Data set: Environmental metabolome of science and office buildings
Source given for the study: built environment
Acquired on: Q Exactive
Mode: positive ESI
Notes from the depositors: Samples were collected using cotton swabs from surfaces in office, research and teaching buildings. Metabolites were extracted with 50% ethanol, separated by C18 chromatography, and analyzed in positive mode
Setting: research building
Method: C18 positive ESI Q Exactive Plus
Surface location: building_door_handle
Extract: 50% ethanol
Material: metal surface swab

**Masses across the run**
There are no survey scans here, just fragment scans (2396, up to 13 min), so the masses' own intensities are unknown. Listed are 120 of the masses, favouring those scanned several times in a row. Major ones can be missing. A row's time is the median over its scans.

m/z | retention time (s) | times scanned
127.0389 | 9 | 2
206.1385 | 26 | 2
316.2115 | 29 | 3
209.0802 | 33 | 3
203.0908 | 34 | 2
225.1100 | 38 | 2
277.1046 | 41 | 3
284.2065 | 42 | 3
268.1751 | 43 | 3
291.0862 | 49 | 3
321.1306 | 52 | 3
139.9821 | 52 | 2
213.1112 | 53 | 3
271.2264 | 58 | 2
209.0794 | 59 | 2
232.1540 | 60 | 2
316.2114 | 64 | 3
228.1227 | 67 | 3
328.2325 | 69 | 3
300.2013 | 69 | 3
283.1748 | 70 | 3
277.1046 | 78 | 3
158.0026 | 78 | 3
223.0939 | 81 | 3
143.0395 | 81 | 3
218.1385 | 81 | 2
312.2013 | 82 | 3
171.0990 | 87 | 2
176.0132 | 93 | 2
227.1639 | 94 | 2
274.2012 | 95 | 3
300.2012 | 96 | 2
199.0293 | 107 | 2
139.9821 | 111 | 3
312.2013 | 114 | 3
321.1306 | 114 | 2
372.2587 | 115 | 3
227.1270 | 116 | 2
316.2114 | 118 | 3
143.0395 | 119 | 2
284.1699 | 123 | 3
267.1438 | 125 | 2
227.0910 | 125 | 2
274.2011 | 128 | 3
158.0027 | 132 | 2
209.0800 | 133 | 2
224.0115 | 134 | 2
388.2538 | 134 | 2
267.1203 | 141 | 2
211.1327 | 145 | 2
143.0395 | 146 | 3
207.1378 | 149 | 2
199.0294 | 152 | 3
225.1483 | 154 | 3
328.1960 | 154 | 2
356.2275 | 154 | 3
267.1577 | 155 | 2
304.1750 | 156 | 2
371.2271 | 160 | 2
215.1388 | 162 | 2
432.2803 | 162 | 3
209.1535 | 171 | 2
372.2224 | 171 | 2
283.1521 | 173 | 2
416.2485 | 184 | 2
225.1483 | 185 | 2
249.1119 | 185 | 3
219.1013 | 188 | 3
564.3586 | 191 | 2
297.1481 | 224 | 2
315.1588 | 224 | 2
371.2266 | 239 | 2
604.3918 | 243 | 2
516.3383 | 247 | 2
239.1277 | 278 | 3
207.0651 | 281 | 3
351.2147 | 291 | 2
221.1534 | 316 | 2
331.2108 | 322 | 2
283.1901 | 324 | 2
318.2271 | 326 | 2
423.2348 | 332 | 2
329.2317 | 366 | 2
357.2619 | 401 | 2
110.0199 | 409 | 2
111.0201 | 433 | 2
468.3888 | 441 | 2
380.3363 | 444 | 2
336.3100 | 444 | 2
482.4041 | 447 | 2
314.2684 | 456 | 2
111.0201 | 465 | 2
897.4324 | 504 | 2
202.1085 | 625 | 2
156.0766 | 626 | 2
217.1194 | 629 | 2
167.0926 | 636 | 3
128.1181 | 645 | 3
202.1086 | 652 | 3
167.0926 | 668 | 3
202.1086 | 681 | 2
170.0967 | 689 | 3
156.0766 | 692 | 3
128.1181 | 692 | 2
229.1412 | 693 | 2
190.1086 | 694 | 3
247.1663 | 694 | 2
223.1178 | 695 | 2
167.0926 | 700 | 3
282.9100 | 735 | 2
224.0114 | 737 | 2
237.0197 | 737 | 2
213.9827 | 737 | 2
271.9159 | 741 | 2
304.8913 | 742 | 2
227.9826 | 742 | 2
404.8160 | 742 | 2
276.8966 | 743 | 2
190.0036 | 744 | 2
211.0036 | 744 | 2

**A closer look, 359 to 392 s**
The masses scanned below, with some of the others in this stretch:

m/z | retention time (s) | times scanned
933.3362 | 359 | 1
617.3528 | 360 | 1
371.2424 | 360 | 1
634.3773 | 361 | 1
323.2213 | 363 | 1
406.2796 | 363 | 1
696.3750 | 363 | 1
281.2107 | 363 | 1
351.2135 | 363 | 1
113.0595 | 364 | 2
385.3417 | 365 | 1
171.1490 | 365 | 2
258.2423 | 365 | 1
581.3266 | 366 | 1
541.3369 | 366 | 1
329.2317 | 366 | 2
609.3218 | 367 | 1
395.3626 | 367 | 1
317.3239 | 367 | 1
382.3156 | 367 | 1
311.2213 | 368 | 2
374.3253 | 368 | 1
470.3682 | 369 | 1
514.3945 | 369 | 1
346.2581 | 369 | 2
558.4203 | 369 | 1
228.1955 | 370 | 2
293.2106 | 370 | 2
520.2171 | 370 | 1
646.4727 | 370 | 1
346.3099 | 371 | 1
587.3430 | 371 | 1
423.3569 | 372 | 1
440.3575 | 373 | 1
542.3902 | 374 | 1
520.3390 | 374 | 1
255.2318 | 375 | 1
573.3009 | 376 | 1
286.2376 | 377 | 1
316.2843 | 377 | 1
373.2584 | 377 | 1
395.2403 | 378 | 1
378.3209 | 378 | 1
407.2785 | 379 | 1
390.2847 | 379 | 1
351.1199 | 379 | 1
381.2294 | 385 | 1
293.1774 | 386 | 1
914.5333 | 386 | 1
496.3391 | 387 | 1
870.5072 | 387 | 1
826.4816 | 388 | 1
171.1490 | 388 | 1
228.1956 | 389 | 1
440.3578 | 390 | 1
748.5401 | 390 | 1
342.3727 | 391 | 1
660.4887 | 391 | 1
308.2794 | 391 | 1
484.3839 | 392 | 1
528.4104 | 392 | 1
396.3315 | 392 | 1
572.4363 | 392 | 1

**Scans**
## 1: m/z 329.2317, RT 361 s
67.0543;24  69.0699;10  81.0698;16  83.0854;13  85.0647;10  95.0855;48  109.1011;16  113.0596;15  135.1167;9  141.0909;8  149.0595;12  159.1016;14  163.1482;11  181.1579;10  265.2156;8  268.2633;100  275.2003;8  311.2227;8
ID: Composition C18H33O5+; not identified further. Estimated probability 0.98.
Peak formulas, by exact mass: 67.0543 C5H7+; 69.0699 C5H9+; 81.0698 C6H9+; 83.0854 C6H11+; 85.0647 C5H9O+; 95.0855 C7H11+; 109.1011 C8H13+; 113.0596 C6H9O2+; 135.1167 C10H15+; 141.0909 C8H13O2+; 149.0595 C9H9O2+; 159.1016 C8H15O3+; 163.1482 C12H19+; 181.1579 C12H21O+; 265.2156 C17H29O2+; 275.2003 C18H27O2+

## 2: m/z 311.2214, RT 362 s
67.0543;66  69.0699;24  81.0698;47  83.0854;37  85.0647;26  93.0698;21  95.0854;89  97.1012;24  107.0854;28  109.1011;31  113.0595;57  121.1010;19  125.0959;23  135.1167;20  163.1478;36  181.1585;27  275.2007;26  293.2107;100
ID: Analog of FA 18:2;O; mass difference +13.9793, +O -H2. Formula C18H30O4, [M+H]+. The scaffold is a hypothesis.
Peak formulas, by exact mass: 67.0543 C5H7+; 69.0699 C5H9+; 81.0698 C6H9+; 83.0854 C6H11+; 85.0647 C5H9O+; 93.0698 C7H9+; 95.0854 C7H11+; 97.1012 C7H13+; 107.0854 C8H11+; 109.1011 C8H13+; 113.0595 C6H9O2+; 121.1010 C9H13+; 125.0959 C8H13O+; 135.1167 C10H15+; 163.1478 C12H19+; 275.2007 C18H27O2+; 293.2107 C18H29O3+

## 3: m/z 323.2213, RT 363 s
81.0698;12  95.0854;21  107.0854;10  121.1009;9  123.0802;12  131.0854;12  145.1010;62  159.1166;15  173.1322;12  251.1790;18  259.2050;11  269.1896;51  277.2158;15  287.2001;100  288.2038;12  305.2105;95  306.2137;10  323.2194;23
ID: Composition C19H31O4+; not identified further. Estimated probability 0.99.
Peak formulas, by exact mass: 81.0698 C6H9+; 95.0854 C7H11+; 107.0854 C8H11+; 121.1009 C9H13+; 123.0802 C8H11O+; 131.0854 C10H11+; 145.1010 C11H13+; 159.1166 C12H15+; 173.1322 C13H17+; 251.1790 C19H23+; 259.2050 C18H27O+; 269.1896 C19H25O+; 277.2158 C18H29O2+; 287.2001 C19H27O2+; 305.2105 C19H29O3+; 323.2194 C19H31O4+ (precursor)

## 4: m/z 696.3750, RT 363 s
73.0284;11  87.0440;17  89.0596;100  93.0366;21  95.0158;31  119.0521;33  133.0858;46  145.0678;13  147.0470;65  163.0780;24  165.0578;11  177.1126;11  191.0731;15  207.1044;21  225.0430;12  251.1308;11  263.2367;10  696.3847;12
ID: By mass alone: 89.0596 C4H9O2+, 87.0440 C4H7O2+, 73.0284 C3H5O2+. Tentative formulas, best first: C36H58NO10S+ 0.12.

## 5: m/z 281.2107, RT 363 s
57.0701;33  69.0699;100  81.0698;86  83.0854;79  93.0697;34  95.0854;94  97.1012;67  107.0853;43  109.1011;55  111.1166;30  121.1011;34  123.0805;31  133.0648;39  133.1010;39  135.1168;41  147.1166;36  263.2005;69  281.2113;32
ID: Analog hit: FA 18:2;O | [M+H-H2O]+ | delta +1.9793 | +O -CH2. That gives C17H29O3+. The scaffold is a hypothesis.
Peak formulas, by exact mass: 57.0701 C4H9+; 69.0699 C5H9+; 81.0698 C6H9+; 83.0854 C6H11+; 93.0697 C7H9+; 95.0854 C7H11+; 97.1012 C7H13+; 107.0853 C8H11+; 109.1011 C8H13+; 111.1166 C8H15+; 121.1011 C9H13+; 123.0805 C8H11O+; 133.0648 C9H9O+; 135.1168 C10H15+; 147.1166 C11H15+; 263.2005 C17H27O2+; 281.2113 C17H29O3+ (precursor)

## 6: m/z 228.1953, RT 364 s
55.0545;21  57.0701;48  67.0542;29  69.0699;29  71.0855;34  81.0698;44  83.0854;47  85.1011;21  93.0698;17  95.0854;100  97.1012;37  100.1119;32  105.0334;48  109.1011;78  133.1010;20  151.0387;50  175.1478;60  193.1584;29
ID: Composition C13H26NO2+; not identified further. Estimated probability 1.00. Class: Fatty Acyls.
Peak formulas, by exact mass: 55.0545 C4H7+; 57.0701 C4H9+; 67.0542 C5H7+; 69.0699 C5H9+; 71.0855 C5H11+; 81.0698 C6H9+; 83.0854 C6H11+; 85.1011 C6H13+; 93.0698 C7H9+; 95.0854 C7H11+; 97.1012 C7H13+; 100.1119 C6H14N+; 109.1011 C8H13+; 175.1478 C13H19+; 193.1584 C13H21O+

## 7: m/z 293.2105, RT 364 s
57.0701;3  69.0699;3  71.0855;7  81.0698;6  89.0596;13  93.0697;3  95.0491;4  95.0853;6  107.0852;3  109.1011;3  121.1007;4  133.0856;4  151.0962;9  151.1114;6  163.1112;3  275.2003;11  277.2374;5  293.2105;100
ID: Elutes with scan 2, and the two masses fit one molecule, C18H30O4, as [M+H]+ there and [M+H-H2O]+ here. The ion is then C18H29O3+.
Peak formulas, by exact mass: 57.0701 C4H9+; 69.0699 C5H9+; 71.0855 C5H11+; 81.0698 C6H9+; 93.0697 C7H9+; 95.0491 C6H7O+; 95.0853 C7H11+; 107.0852 C8H11+; 109.1011 C8H13+; 121.1007 C9H13+; 151.1114 C10H15O+; 163.1112 C11H15O+; 275.2003 C18H27O2+; 293.2105 C18H29O3+ (precursor)

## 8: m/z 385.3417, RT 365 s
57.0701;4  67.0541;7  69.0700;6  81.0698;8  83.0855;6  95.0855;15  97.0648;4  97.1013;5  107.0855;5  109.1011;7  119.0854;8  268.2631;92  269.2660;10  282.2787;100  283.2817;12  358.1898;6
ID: Ion formula probably C22H45N2O3+. Estimated probability 0.58.
Peak formulas, by exact mass: 57.0701 C4H9+; 67.0541 C5H7+; 69.0700 C5H9+; 81.0698 C6H9+; 83.0855 C6H11+; 95.0855 C7H11+; 97.0648 C6H9O+; 97.1013 C7H13+; 107.0855 C8H11+; 109.1011 C8H13+; 119.0854 C9H11+; 268.2631 C17H34NO+; 282.2787 C18H36NO+
Ranked candidates for C22H44N2O3 [M+H]+: 2-[dimethyl-[3-(pentadecanoylamino)propyl]azaniumyl]acetate, CCCCCCCCCCCCCCC(=O)NCCC[N+](C)(C)CC(=O)[O-] (20%); other (80%)

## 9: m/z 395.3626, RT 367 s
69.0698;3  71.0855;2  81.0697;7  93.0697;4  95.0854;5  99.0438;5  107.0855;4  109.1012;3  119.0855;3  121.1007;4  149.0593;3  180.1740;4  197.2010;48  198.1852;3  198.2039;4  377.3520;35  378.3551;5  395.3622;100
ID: Ion formula probably C24H47N2O2+. Estimated probability 0.87.
Peak formulas, by exact mass: 69.0698 C5H9+; 71.0855 C5H11+; 81.0697 C6H9+; 93.0697 C7H9+; 95.0854 C7H11+; 99.0438 C5H7O2+; 107.0855 C8H11+; 109.1012 C8H13+; 119.0855 C9H11+; 121.1007 C9H13+; 149.0593 C9H9O2+; 180.1740 C12H22N+; 197.2010 C12H25N2+; 198.1852 C12H24NO+; 377.3520 C24H45N2O+; 395.3622 C24H47N2O2+ (precursor)

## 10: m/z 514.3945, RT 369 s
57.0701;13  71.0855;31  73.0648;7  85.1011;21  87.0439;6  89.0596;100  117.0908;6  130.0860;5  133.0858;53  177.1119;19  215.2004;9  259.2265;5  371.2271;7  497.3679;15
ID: Likely formula C25H52O9 ([M+NH4]+, ion C25H56NO9+). Estimated probability 0.95. Class: Organooxygen compounds.
Peak formulas, by exact mass: 57.0701 C4H9+; 71.0855 C5H11+; 73.0648 C4H9O+; 85.1011 C6H13+; 87.0439 C4H7O2+; 89.0596 C4H9O2+; 117.0908 C6H13O2+; 215.2004 C13H27O2+; 259.2265 C15H31O3+; 371.2271 C16H35O9+; 497.3679 C25H53O9+
Ranked candidates for C25H52O9 [M+NH4]+: CCCCCCCCCOCCOCCOCCOCCOCCOCCOCCOCCO (46%); CC(C)CCCCCCOCCOCCOCCOCCOCCOCCOCCOCCO (in silico) (3%); other (51%)

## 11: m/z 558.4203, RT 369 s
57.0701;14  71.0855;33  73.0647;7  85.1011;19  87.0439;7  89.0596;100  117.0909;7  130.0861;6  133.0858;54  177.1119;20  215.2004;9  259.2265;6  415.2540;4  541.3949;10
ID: Composition C27H60NO10+; not identified further. Estimated probability 1.00. Class: Organooxygen compounds.
Peak formulas, by exact mass: 57.0701 C4H9+; 71.0855 C5H11+; 73.0647 C4H9O+; 85.1011 C6H13+; 87.0439 C4H7O2+; 89.0596 C4H9O2+; 117.0909 C6H13O2+; 215.2004 C13H27O2+; 259.2265 C15H31O3+; 415.2540 C18H39O10+; 541.3949 C27H57O10+

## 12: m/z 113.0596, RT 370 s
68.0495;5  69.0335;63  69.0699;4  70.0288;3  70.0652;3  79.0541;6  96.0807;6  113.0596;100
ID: Composition C6H9O2+; not identified further. Estimated probability 1.00.
Peak formulas, by exact mass: 69.0335 C4H5O+; 69.0699 C5H9+; 113.0596 C6H9O2+ (precursor)
Ranked candidates for C6H10O3 [M+H-H2O]+: (Hydroxyethyl)methacrylate, C=C(C)C(=O)OCCO (39%); other (61%)

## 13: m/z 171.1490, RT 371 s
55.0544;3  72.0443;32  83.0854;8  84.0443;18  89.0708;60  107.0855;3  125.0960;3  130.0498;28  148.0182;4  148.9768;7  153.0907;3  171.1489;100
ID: Likely formula C9H18N2O ([M+H]+, ion C9H19N2O+). Estimated probability 0.92.
Peak formulas, by exact mass: 55.0544 C4H7+; 72.0443 C3H6NO+; 83.0854 C6H11+; 84.0443 C4H6NO+; 89.0708 C3H9N2O+; 107.0855 C8H11+; 125.0960 C8H13O+; 171.1489 C9H19N2O+ (precursor)
Ranked candidates for C9H18N2O [M+H]+: 3-Cyclohexyl-1,1-dimethylurea, CN(C)C(=O)NC1CCCCC1 (14%); other (86%)

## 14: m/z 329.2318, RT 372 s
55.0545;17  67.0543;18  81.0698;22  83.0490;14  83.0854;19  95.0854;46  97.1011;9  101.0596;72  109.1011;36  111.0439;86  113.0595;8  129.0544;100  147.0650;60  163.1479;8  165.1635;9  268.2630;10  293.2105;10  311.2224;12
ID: Composition C18H33O5+; not identified further. Estimated probability 0.98.
Peak formulas, by exact mass: 55.0545 C4H7+; 67.0543 C5H7+; 81.0698 C6H9+; 83.0490 C5H7O+; 83.0854 C6H11+; 95.0854 C7H11+; 97.1011 C7H13+; 101.0596 C5H9O2+; 109.1011 C8H13+; 111.0439 C6H7O2+; 113.0595 C6H9O2+; 129.0544 C6H9O3+; 147.0650 C6H11O4+; 163.1479 C12H19+; 165.1635 C12H21+; 293.2105 C18H29O3+; 311.2224 C18H31O4+

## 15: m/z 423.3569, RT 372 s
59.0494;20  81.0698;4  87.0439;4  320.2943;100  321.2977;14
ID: Tentatively CCCCCC=CCC=CCCCCCCCC(=O)NCCC[N+](C)(C)CC(=O)[O-] or a related isomer (C25H46N2O3, [M+H]+). Estimated probability 0.60.
Peak formulas, by exact mass: 59.0494 C3H7O+; 81.0698 C6H9+; 87.0439 C4H7O2+; 320.2943 C21H38NO+

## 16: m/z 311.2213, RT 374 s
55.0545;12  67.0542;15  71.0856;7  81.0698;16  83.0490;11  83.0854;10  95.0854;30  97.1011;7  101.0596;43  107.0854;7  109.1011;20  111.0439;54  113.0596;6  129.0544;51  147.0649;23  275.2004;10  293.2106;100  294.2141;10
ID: Composition C18H31O4+; not identified further. Estimated probability 0.99.
Peak formulas, by exact mass: 55.0545 C4H7+; 67.0542 C5H7+; 71.0856 C5H11+; 81.0698 C6H9+; 83.0490 C5H7O+; 83.0854 C6H11+; 95.0854 C7H11+; 97.1011 C7H13+; 101.0596 C5H9O2+; 107.0854 C8H11+; 109.1011 C8H13+; 111.0439 C6H7O2+; 113.0596 C6H9O2+; 129.0544 C6H9O3+; 147.0649 C6H11O4+; 275.2004 C18H27O2+; 293.2106 C18H29O3+

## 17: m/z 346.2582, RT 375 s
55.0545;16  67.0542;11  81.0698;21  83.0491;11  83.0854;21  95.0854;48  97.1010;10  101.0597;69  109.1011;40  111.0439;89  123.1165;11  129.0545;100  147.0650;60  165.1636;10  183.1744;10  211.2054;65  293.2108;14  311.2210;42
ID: Composition C18H36NO5+; not identified further. Estimated probability 0.99.
Peak formulas, by exact mass: 55.0545 C4H7+; 67.0542 C5H7+; 81.0698 C6H9+; 83.0491 C5H7O+; 83.0854 C6H11+; 95.0854 C7H11+; 97.1010 C7H13+; 101.0597 C5H9O2+; 109.1011 C8H13+; 111.0439 C6H7O2+; 123.1165 C9H15+; 129.0545 C6H9O3+; 147.0650 C6H11O4+; 165.1636 C12H21+; 183.1744 C12H23O+; 211.2054 C14H27O+; 293.2108 C18H29O3+; 311.2210 C18H31O4+

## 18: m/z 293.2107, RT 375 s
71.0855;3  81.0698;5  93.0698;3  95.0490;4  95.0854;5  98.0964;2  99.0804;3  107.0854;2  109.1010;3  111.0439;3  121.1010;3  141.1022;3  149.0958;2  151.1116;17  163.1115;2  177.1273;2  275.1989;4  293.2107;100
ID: This mass peaks at the same time as that of scan 2, and the two masses fit one molecule, C18H30O4, as [M+H]+ there and [M+H-H2O]+ here. So this ion is probably C18H29O3+.
Peak formulas, by exact mass: 71.0855 C5H11+; 81.0698 C6H9+; 93.0698 C7H9+; 95.0490 C6H7O+; 95.0854 C7H11+; 99.0804 C6H11O+; 107.0854 C8H11+; 109.1010 C8H13+; 111.0439 C6H7O2+; 121.1010 C9H13+; 149.0958 C10H13O+; 151.1116 C10H15O+; 163.1115 C11H15O+; 177.1273 C12H17O+; 293.2107 C18H29O3+ (precursor)

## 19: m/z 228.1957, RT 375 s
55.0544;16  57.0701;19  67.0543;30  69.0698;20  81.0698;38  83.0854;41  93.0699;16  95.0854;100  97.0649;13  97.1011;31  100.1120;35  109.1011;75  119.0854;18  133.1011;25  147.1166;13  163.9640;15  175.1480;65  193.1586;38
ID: Composition C13H26NO2+; not identified further. Estimated probability 1.00. Class: Fatty Acyls.
Peak formulas, by exact mass: 55.0544 C4H7+; 57.0701 C4H9+; 67.0543 C5H7+; 69.0698 C5H9+; 81.0698 C6H9+; 83.0854 C6H11+; 93.0699 C7H9+; 95.0854 C7H11+; 97.0649 C6H9O+; 97.1011 C7H13+; 100.1120 C6H14N+; 109.1011 C8H13+; 119.0854 C9H11+; 147.1166 C11H15+; 175.1480 C13H19+; 193.1586 C13H21O+

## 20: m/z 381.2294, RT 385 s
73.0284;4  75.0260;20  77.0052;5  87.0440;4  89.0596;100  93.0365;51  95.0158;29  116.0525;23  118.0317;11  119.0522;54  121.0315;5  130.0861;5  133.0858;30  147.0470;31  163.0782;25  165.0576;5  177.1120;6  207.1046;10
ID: By mass alone: 130.0861 C6H12NO2+, 89.0596 C4H9O2+. Tentative formulas, best first: C18H37O6S+ 0.15.

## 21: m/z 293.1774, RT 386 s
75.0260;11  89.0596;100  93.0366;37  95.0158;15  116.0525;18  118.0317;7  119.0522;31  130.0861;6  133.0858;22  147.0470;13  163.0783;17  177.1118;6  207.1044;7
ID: Tentative formulas, best first: C14H29O4S+ 0.63. The first would be C14H28O4S as [M+H]+. If C14H29O4S+: assigned ions: 207.1044 C9H19O3S+, 163.0783 C7H15O2S+, 147.0470 C6H11O2S+, 119.0522 C5H11OS+, 95.0158 C2H7O2S+, 93.0366 C3H9OS+, 75.0260 C3H7S+.

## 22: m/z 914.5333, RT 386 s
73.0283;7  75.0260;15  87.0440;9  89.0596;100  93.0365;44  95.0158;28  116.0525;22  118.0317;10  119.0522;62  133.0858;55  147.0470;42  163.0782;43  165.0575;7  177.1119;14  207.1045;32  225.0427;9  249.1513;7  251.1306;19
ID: By mass alone: 89.0596 C4H9O2+, 87.0440 C4H7O2+, 73.0283 C3H5O2+.

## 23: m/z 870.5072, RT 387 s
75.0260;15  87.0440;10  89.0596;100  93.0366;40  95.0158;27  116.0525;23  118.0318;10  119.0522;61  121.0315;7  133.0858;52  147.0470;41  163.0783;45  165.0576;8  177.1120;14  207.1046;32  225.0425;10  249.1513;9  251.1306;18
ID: By mass alone: 89.0596 C4H9O2+, 87.0440 C4H7O2+.

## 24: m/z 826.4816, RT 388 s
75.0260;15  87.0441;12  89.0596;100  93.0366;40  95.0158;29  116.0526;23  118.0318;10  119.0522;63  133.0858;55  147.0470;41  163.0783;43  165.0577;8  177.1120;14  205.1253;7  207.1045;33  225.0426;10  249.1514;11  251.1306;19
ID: By mass alone: 89.0596 C4H9O2+, 87.0441 C4H7O2+.

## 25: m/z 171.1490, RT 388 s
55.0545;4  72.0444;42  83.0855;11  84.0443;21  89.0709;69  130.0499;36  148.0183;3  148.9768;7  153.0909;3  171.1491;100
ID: Likely formula C9H18N2O ([M+H]+, ion C9H19N2O+). Estimated probability 0.92.
Peak formulas, by exact mass: 55.0545 C4H7+; 72.0444 C3H6NO+; 83.0855 C6H11+; 84.0443 C4H6NO+; 89.0709 C3H9N2O+; 171.1491 C9H19N2O+ (precursor)
Ranked candidates for C9H18N2O [M+H]+: 3-Cyclohexyl-1,1-dimethylurea, CN(C)C(=O)NC1CCCCC1 (14%); other (86%)

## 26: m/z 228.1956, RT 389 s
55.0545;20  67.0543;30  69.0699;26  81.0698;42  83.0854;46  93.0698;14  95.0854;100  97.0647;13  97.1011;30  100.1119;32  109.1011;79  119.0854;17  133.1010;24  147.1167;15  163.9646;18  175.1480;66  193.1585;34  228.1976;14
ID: Composition C13H26NO2+; not identified further. Estimated probability 1.00. Class: Fatty Acyls.
Peak formulas, by exact mass: 55.0545 C4H7+; 67.0543 C5H7+; 69.0699 C5H9+; 81.0698 C6H9+; 83.0854 C6H11+; 93.0698 C7H9+; 95.0854 C7H11+; 97.0647 C6H9O+; 97.1011 C7H13+; 100.1119 C6H14N+; 109.1011 C8H13+; 119.0854 C9H11+; 147.1167 C11H15+; 175.1480 C13H19+; 193.1585 C13H21O+; 228.1976 C13H26NO2+ (precursor)

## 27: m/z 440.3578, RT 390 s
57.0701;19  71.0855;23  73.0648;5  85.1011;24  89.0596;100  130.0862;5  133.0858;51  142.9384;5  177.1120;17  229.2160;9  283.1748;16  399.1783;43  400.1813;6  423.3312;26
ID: Likely formula C22H46O7 ([M+NH4]+, ion C22H50NO7+). Estimated probability 0.96. Class: Organooxygen compounds.
Peak formulas, by exact mass: 57.0701 C4H9+; 71.0855 C5H11+; 73.0648 C4H9O+; 85.1011 C6H13+; 89.0596 C4H9O2+; 229.2160 C14H29O2+; 283.1748 C12H27O7+; 423.3312 C22H47O7+
Ranked candidates for C22H46O7 [M+NH4]+: CCCCCCCCCCOCCOCCOCCOCCOCCOCCO (45%); CC(C)CCCCCCCOCCOCCOCCOCCOCCOCCO (6%); other (49%)

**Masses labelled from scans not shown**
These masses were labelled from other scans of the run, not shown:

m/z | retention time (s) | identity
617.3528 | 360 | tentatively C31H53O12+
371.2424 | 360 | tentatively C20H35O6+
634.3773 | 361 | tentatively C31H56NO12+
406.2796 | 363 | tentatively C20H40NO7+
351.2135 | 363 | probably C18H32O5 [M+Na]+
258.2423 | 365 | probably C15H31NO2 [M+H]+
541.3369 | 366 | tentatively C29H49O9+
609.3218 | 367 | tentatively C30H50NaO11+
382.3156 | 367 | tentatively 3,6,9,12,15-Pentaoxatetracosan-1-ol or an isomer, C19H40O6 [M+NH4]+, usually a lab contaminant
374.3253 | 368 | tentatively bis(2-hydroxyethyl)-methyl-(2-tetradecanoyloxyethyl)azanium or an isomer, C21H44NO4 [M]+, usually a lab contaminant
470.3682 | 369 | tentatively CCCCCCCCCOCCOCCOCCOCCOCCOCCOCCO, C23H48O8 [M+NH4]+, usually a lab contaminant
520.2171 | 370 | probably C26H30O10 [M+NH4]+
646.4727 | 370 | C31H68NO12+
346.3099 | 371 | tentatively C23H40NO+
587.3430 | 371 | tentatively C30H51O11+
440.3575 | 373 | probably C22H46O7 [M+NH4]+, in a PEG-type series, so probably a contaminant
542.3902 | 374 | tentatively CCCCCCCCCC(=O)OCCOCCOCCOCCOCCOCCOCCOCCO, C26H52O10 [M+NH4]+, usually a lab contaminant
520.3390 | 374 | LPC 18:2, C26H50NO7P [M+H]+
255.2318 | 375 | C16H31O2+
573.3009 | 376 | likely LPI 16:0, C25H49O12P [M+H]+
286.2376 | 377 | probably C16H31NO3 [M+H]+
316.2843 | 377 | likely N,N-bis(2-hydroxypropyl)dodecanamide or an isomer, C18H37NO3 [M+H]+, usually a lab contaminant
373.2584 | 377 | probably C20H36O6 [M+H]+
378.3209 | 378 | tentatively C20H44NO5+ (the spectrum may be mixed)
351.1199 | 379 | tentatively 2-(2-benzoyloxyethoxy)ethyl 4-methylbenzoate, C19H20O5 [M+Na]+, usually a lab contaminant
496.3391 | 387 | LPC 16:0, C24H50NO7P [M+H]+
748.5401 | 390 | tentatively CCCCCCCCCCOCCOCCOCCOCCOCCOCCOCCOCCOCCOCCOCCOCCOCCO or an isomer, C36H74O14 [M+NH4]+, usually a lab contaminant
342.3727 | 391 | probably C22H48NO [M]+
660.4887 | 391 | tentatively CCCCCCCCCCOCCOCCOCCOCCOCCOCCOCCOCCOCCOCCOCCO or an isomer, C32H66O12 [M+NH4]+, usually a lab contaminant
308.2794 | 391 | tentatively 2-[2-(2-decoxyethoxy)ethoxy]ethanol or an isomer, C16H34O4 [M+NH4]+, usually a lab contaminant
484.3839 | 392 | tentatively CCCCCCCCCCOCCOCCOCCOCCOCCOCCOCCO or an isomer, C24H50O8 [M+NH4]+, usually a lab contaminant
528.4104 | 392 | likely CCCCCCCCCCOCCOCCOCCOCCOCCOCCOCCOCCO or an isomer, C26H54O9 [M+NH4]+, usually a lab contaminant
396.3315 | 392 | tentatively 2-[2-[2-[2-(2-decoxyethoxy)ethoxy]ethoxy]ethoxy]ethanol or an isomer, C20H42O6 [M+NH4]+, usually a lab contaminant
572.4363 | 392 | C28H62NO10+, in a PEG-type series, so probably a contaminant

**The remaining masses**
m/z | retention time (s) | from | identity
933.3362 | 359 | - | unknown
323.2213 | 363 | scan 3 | C19H31O4+
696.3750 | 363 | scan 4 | unknown
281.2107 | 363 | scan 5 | C17H29O3+
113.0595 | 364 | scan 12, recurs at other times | C6H9O2+ (perhaps background, or a peak's tail)
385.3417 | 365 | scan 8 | tentatively C22H45N2O3+
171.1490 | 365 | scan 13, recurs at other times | probably C9H18N2O [M+H]+ (perhaps background, or a peak's tail)
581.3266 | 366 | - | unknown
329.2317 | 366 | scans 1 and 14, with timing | probably [M+H]+ of the molecule that gives 351.2135 (C18H32O5)
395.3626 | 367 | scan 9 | tentatively C24H47N2O2+
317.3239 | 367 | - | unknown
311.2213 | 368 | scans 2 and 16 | probably C18H30O4 [M+H]+
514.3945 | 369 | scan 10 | probably C25H52O9 [M+NH4]+, in a PEG-type series, so probably a contaminant
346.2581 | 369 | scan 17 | C18H36NO5+
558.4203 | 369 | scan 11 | C27H60NO10+, in a PEG-type series, so probably a contaminant
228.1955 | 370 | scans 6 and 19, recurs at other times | C13H26NO2+ (perhaps background, or a peak's tail)
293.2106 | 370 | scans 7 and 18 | C18H29O3+
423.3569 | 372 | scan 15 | tentatively CCCCCC=CCC=CCCCCCCCC(=O)NCCC[N+](C)(C)CC(=O)[O-] or an isomer, C25H46N2O3 [M+H]+
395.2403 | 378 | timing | probably [M+Na]+ of the molecule that gives 373.2584 (C20H36O6)
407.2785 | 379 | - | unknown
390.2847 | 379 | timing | probably [M+NH4]+ of the molecule that gives 373.2584 (C20H36O6)
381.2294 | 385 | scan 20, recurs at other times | unknown (perhaps background, or a peak's tail)
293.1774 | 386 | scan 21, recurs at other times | unknown (perhaps background, or a peak's tail)
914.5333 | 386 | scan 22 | unknown
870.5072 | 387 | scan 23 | unknown
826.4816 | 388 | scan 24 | unknown
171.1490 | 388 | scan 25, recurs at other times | probably C9H18N2O [M+H]+ (perhaps background, or a peak's tail)
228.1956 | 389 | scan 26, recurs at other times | C13H26NO2+ (perhaps background, or a peak's tail)
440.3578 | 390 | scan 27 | probably C22H46O7 [M+NH4]+, in a PEG-type series, so probably a contaminant

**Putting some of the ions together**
- At 363 s, 2 masses probably come from one molecule, C18H32O5: 351.2135 [M+Na]+ and 329.2317 [M+H]+.
- At 377 s, 3 masses probably come from one molecule, C20H36O6: 373.2584 [M+H]+, 395.2403 [M+Na]+ and 390.2847 [M+NH4]+.